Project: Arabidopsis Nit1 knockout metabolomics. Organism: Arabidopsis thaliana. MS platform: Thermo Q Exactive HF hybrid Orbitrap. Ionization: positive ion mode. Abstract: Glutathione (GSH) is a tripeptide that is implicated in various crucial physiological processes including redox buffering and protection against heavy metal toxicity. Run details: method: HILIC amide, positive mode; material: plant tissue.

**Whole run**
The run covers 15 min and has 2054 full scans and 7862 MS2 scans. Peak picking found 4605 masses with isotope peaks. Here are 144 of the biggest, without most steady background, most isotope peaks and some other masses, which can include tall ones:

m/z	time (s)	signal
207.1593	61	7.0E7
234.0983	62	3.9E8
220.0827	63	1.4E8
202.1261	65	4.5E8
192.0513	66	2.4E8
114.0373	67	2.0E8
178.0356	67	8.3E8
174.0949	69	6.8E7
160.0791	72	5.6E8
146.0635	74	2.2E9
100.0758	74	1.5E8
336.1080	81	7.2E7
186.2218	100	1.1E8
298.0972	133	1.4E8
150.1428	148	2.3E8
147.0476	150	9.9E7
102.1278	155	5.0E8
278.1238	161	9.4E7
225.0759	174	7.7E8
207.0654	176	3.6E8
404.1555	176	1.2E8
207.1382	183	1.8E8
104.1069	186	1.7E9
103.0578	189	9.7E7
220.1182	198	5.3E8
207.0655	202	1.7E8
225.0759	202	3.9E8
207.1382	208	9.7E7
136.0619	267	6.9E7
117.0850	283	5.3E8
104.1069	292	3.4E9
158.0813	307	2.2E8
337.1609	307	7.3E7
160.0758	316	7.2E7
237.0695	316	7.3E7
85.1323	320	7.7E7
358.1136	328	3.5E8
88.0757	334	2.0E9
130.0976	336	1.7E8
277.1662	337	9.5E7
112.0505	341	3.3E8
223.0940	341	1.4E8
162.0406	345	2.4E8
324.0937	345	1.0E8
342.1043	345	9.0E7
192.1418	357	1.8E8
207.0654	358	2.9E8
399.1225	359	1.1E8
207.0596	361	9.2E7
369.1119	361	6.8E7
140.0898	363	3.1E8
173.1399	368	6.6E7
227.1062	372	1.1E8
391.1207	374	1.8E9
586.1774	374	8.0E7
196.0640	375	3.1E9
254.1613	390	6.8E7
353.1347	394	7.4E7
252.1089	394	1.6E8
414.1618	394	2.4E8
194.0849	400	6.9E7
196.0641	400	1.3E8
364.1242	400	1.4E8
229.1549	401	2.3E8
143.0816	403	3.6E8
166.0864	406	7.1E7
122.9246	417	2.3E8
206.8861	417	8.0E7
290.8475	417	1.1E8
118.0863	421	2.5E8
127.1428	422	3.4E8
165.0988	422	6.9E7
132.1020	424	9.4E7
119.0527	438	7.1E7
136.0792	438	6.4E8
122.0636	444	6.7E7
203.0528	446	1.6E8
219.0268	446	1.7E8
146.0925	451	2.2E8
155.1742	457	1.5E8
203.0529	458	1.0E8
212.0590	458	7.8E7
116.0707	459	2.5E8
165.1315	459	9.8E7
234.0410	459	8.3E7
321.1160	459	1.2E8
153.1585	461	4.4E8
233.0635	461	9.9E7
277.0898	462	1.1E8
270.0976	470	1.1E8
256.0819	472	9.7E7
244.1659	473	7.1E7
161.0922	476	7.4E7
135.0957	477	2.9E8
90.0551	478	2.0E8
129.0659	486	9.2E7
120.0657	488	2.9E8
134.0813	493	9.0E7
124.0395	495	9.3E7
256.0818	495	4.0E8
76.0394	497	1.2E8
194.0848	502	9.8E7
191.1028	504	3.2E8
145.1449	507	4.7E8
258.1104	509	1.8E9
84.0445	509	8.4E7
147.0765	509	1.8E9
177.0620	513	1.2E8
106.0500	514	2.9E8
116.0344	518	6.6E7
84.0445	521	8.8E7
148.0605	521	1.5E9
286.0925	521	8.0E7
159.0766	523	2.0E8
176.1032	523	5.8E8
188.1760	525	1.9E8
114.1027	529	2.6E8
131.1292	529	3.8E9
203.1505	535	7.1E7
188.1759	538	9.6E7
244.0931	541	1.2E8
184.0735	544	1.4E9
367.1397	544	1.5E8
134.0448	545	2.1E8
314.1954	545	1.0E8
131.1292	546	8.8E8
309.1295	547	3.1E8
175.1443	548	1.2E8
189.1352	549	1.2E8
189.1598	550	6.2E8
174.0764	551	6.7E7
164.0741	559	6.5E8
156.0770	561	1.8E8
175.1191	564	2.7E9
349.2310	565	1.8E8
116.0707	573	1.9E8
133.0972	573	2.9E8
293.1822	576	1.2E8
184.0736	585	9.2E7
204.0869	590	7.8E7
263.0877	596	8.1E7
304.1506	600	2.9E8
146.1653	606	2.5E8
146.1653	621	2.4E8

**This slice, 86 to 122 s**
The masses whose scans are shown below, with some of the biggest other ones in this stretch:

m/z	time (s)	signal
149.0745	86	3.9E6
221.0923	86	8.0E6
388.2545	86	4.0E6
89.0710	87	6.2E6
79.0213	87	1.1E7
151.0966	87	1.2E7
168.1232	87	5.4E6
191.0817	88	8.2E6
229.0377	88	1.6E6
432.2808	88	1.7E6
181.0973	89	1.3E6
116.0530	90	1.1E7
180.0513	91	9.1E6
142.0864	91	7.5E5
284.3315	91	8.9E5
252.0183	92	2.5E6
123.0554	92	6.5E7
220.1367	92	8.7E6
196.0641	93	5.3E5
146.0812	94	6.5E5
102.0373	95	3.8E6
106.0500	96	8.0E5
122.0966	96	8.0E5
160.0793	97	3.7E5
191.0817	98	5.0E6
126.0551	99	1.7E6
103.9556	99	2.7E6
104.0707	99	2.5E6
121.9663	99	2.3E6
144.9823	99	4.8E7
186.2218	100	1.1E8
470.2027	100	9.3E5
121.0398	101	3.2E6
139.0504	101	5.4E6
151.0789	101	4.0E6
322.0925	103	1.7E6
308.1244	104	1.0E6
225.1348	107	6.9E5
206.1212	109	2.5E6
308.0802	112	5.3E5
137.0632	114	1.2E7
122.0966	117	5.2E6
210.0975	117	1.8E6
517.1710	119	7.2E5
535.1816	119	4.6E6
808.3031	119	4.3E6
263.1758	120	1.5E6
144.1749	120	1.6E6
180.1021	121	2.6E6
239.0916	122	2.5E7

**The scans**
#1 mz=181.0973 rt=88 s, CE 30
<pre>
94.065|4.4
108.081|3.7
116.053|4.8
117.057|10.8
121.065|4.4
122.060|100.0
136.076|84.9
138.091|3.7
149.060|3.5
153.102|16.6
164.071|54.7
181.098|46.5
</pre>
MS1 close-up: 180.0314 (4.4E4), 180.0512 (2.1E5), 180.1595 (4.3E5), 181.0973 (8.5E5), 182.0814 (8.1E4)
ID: Composition C9H13N2O2+; not identified further.
Peaks:
94.065 C6H8N+
117.057 C8H7N+•
121.065 C8H9O+
122.060 C7H8NO+
136.076 C8H10NO+
153.102 C8H13N2O+
164.071 C9H10NO2+
181.098 C9H13N2O2+ (precursor)

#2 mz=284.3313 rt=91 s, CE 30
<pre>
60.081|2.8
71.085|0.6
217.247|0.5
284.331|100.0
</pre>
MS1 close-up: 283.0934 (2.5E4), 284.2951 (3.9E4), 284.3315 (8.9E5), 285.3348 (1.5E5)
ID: Composition C19H42N+; not identified further. Likely class: Organonitrogen compounds.
Peaks:
60.081 C3H10N+
71.085 C5H11+
284.331 C19H42N+ (precursor)

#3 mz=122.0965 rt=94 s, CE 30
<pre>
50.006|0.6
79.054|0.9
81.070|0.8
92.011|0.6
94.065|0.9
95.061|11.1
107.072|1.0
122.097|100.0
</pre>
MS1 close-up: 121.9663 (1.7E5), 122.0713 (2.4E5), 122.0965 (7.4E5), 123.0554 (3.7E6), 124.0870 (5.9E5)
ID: Composition C8H12N+; not identified further.

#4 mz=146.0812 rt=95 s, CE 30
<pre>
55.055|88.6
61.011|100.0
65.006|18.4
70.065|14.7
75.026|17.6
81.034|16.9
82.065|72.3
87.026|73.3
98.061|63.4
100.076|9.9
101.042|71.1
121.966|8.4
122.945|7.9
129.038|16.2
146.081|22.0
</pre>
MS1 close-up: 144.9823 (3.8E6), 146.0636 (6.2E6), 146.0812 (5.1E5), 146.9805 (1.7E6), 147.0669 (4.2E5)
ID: Composition C6H12NO3+; not identified further. The spectrum may be mixed.

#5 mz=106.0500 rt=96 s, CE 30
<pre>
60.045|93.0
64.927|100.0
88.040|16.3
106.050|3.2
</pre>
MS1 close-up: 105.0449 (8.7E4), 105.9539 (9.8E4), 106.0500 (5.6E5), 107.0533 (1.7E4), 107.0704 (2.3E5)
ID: C3H8NO3+; most likely C3H7NO3 as [M+H]+. No structure assigned. Likely class: Carboxylic acids and derivatives.
Peaks:
60.045 C2H6NO+
88.040 C3H6NO2+
106.050 C3H8NO3+ (precursor)
Chance of each structure for C3H7NO3 [M+H]+:
SERINE, NC(CO)C(=O)O, p=40%
not listed, p=60%

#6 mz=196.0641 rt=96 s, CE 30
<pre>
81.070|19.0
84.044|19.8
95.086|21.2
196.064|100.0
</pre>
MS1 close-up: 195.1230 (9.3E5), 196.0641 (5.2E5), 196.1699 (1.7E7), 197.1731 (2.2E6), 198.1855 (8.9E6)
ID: Tentative composition C6H14NO4S+. A better scan would help confirm this. The spectrum may be mixed.
Peaks:
81.070 C6H9+
84.044 C4H6NO+
196.064 C6H14NO4S+ (precursor)

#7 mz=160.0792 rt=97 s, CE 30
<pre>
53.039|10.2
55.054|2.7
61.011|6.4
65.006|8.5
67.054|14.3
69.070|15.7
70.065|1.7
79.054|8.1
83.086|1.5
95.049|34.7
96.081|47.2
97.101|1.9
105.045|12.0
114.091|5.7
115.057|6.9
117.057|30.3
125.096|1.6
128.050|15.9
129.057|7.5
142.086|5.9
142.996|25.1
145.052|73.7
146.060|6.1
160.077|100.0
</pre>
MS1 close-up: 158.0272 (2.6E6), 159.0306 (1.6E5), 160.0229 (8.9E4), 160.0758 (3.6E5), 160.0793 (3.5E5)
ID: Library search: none. No confident formula. By mass alone: 114.091 C6H12NO+, 96.081 C6H10N+, 69.070 C5H9+, 67.054 C5H7+, 53.039 C4H5+. The spectrum may be mixed.

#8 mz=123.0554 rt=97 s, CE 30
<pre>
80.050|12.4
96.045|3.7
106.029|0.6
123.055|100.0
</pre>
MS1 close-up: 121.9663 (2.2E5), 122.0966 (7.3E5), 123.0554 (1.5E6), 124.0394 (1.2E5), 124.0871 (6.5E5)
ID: Likely Nicotinamide, NC(=O)c1cccnc1 or a close isomer (C6H6N2O, [M+H]+). Likely class: Pyridines and derivatives.
Peaks:
80.050 C5H6N+
96.045 C5H6NO+
106.029 C6H4NO+
123.055 C6H7N2O+ (precursor)
Chance of each structure for C6H6N2O [M+H]+:
Nicotinamide, NC(=O)c1cccnc1, p=44%
not listed, p=56%

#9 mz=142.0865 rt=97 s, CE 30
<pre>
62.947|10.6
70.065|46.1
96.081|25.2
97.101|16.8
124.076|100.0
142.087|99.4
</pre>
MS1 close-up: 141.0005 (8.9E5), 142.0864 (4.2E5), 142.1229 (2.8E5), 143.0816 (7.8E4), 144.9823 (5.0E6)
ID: C7H12NO2+; most likely C7H11NO2 as [M+H]+. No structure assigned. The spectrum may be mixed.
Peaks:
70.065 C4H8N+
96.081 C6H10N+
124.076 C7H10NO+
142.087 C7H12NO2+ (precursor)
Chance of each structure for C7H11NO2 [M+H]+:
2-hydroxy-1,2,5,6,7,8-hexahydropyrrolizin-3-one, O=C1C(O)CC2CCCN12, p=7%
2-(1-hydroxyethenyl)pyrrolidine-1-carbaldehyde, C=C(O)C1CCCN1C=O, p=4%
1-pyrrolidin-2-ylpropane-1,2-dione, CC(=O)C(=O)C1CCCN1, p=4%
not listed, p=85%

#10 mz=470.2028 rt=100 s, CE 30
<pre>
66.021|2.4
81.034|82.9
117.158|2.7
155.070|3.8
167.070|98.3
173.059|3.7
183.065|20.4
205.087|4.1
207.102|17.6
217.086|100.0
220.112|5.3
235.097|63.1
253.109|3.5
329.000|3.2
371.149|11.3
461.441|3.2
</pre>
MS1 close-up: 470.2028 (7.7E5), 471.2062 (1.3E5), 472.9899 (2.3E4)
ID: C22H32NO10+; most likely C22H28O10 as [M+NH4]+. No structure assigned.
Peaks:
81.034 C5H5O+
167.070 C9H11O3+
183.065 C9H11O4+
205.087 C12H13O3+
207.102 C12H15O3+
217.086 C13H13O3+
220.112 C16H14N+
235.097 C13H15O4+
371.149 C21H23O6+

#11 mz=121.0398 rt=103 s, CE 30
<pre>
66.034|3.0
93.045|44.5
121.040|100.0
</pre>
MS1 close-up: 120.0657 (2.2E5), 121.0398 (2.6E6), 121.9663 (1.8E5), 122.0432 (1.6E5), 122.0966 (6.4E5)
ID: Composition C6H5N2O+; not identified further.
Peaks:
66.034 C4H4N+
93.045 C5H5N2+
121.040 C6H5N2O+ (precursor)
Chance of each structure for C6H4N2O [M+H]+:
2-formylpyrrole-1-carbonitrile, N#Cn1cccc1C=O, p=4%
pyrrolo[1,2-a]imidazol-5-one, O=C1C=Cc2nccn21, p=4%
5-formyl-1H-pyrrole-2-carbonitrile, N#Cc1ccc(C=O)[nH]1, p=4%
not listed, p=88%

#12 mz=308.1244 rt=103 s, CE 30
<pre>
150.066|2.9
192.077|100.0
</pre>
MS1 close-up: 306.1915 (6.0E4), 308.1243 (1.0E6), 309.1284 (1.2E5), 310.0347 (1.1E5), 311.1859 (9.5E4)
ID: C14H18N3O5+; most likely C14H17N3O5 as [M+H]+. No structure assigned. Likely class: Pyrimidine nucleosides.
Peaks:
192.077 C9H10N3O2+
Chance of each structure for C14H17N3O5 [M+H]+:
CC(=O)Cc1cnc2ccn(C3CC(O)C(CO)O3)c(=O)n12, p=46%
CC(=O)Cc1cn2c(=O)n(C3CC(O)C(CO)O3)ccc2n1 (in silico), p=5%
not listed, p=49%

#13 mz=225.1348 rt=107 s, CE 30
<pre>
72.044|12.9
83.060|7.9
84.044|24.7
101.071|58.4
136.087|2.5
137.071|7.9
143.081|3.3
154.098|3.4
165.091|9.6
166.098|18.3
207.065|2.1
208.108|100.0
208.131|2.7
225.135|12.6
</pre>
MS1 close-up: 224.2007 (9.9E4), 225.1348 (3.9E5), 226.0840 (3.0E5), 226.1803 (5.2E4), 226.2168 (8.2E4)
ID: C10H17N4O2+; most likely C10H16N4O2 as [M+H]+. No structure assigned.
Peaks:
72.044 C3H6NO+
83.060 C4H7N2+
84.044 C4H6NO+
101.071 C4H9N2O+
137.071 C7H9N2O+
166.098 C8H12N3O+
208.108 C10H14N3O2+
225.135 C10H17N4O2+ (precursor)

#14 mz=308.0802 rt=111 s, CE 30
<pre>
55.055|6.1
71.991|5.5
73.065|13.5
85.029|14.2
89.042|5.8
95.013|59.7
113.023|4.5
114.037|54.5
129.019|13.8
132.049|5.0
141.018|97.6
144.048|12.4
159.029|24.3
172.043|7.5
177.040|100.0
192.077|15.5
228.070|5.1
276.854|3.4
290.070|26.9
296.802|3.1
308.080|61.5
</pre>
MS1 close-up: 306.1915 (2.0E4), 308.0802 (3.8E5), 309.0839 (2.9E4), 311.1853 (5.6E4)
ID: Tentative composition C11H18NO7S+.
Peaks:
55.055 C4H7+
71.991 C2H2NS+
73.065 C4H9O+
85.029 C4H5O2+
89.042 C4H9S+
95.013 C5H3O2+
113.023 C5H5O3+
114.037 C5H8NS+
129.019 C5H5O4+
132.049 C5H10NOS+
141.018 C6H5O4+
144.048 C6H10NOS+
159.029 C6H7O5+
172.043 C7H10NO2S+
177.040 C6H9O6+
228.070 C10H14NO3S+
290.070 C11H16NO6S+
308.080 C11H18NO7S+ (precursor)

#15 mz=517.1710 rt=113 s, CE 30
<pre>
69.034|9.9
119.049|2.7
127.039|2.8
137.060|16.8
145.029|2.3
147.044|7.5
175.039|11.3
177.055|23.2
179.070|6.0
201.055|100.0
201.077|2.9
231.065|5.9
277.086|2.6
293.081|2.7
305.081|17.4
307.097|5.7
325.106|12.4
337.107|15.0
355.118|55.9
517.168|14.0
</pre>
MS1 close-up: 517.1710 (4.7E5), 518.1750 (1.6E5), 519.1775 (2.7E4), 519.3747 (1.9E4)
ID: Composition C26H29O11+; not identified further.
Peaks:
69.034 C4H5O+
137.060 C8H9O2+
147.044 C9H7O2+
175.039 C10H7O3+
177.055 C10H9O3+
179.070 C10H11O3+
201.055 C12H9O3+
231.065 C13H11O4+
305.081 C19H13O4+
307.097 C19H15O4+
337.107 C20H17O5+
355.118 C20H19O6+
517.168 C26H29O11+ (precursor)

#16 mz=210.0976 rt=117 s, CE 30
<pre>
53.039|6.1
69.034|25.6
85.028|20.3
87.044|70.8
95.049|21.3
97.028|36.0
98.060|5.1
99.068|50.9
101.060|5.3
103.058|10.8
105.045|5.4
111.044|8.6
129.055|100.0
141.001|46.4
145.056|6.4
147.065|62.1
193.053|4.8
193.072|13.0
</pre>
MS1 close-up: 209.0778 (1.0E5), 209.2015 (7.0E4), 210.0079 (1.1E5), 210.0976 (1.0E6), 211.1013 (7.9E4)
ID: Composition C7H16NO6+; not identified further.
Peaks:
53.039 C4H5+
69.034 C4H5O+
85.028 C4H5O2+
87.044 C4H7O2+
95.049 C6H7O+
97.028 C5H5O2+
101.060 C5H9O2+
111.044 C6H7O2+
129.055 C6H9O3+
147.065 C6H11O4+

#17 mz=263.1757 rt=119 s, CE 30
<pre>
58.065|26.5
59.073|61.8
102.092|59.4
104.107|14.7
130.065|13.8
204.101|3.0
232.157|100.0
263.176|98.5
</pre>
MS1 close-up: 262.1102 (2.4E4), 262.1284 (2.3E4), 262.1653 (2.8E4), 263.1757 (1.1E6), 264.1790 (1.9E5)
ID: C15H23N2O2+; most likely C15H23N2O2 as [M]+. No structure assigned. Likely class: Indoles and derivatives.
Peaks:
58.065 C3H8N+
102.092 C5H12NO+
104.107 C5H14NO+
130.065 C9H8N+
232.157 C14H20N2O+•
263.176 C15H23N2O2+ (precursor)
Chance of each structure for C15H23N2O2 [M]+:
COn1cc(CC(O)C[N+](C)(C)C)c2ccccc21 (in silico), p=15%
COn1cc(COCC[N+](C)(C)C)c2ccccc21 (in silico), p=4%
not listed, p=81%

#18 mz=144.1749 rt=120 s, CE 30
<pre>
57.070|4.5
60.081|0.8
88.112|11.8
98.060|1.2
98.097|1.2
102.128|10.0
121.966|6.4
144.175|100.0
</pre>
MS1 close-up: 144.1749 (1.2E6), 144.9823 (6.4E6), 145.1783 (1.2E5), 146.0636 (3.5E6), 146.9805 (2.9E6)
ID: C9H22N+; most likely C9H21N as [M+H]+. No structure assigned. Likely class: Organonitrogen compounds.
Peaks:
57.070 C4H9+
60.081 C3H10N+
88.112 C5H14N+
102.128 C6H16N+
144.175 C9H22N+ (precursor)
Chance of each structure for C9H21N [M+H]+:
Tripropylamine, CCCN(CCC)CCC, p=9%
N-ethyl-N-propylbutan-1-amine, CCCCN(CC)CCC (in silico), p=5%
not listed, p=86%

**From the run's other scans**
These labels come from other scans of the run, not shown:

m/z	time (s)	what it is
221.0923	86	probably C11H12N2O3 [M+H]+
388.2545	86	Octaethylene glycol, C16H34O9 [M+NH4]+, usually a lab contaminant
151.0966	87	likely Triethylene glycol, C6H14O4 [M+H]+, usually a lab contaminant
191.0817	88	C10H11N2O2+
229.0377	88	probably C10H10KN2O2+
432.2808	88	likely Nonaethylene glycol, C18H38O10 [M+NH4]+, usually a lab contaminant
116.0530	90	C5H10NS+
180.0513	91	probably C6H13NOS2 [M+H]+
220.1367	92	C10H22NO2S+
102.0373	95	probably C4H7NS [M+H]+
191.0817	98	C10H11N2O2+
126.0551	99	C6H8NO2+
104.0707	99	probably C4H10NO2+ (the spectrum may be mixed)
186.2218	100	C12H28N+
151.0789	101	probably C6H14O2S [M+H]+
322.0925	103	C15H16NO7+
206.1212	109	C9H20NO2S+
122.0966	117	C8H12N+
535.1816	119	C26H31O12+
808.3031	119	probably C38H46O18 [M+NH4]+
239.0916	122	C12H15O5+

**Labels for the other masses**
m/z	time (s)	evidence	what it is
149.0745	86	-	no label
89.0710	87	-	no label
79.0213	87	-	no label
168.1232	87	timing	probably [M+NH4]+ of the molecule that gives 151.0966 (likely Triethylene glycol), usually a lab contaminant
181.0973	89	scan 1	C9H13N2O2+
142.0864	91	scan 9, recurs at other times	probably C7H11NO2 [M+H]+ (the spectrum may be mixed) (perhaps background, or a peak's tail)
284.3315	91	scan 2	C19H42N+
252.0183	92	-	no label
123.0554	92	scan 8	likely Nicotinamide or an isomer, C6H6N2O [M+H]+
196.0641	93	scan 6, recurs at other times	tentatively C6H14NO4S+ (the spectrum may be mixed) (perhaps background, or a peak's tail)
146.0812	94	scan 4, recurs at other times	probably C6H12NO3+ (the spectrum may be mixed) (perhaps background, or a peak's tail)
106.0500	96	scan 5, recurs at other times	probably C3H7NO3 [M+H]+ (perhaps background, or a peak's tail)
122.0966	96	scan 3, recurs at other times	probably C8H12N+ (perhaps background, or a peak's tail)
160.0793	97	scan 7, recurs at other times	no label (perhaps background, or a peak's tail)
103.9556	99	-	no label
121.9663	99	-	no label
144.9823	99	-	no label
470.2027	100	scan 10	probably C22H28O10 [M+NH4]+
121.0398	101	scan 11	C6H5N2O+
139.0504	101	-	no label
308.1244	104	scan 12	probably C14H17N3O5 [M+H]+
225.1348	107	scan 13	probably C10H16N4O2 [M+H]+
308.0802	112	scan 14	tentatively C11H18NO7S+
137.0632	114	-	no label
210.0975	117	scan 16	C7H16NO6+
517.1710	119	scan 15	C26H29O11+
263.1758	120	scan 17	probably C15H23N2O2 [M]+
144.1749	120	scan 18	probably C9H21N [M+H]+
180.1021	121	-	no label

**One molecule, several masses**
- At 87 s, 2 masses probably come from one molecule, likely Triethylene glycol (C6H14O4), usually a lab contaminant: 151.0966 [M+H]+ and 168.1232 [M+NH4]+.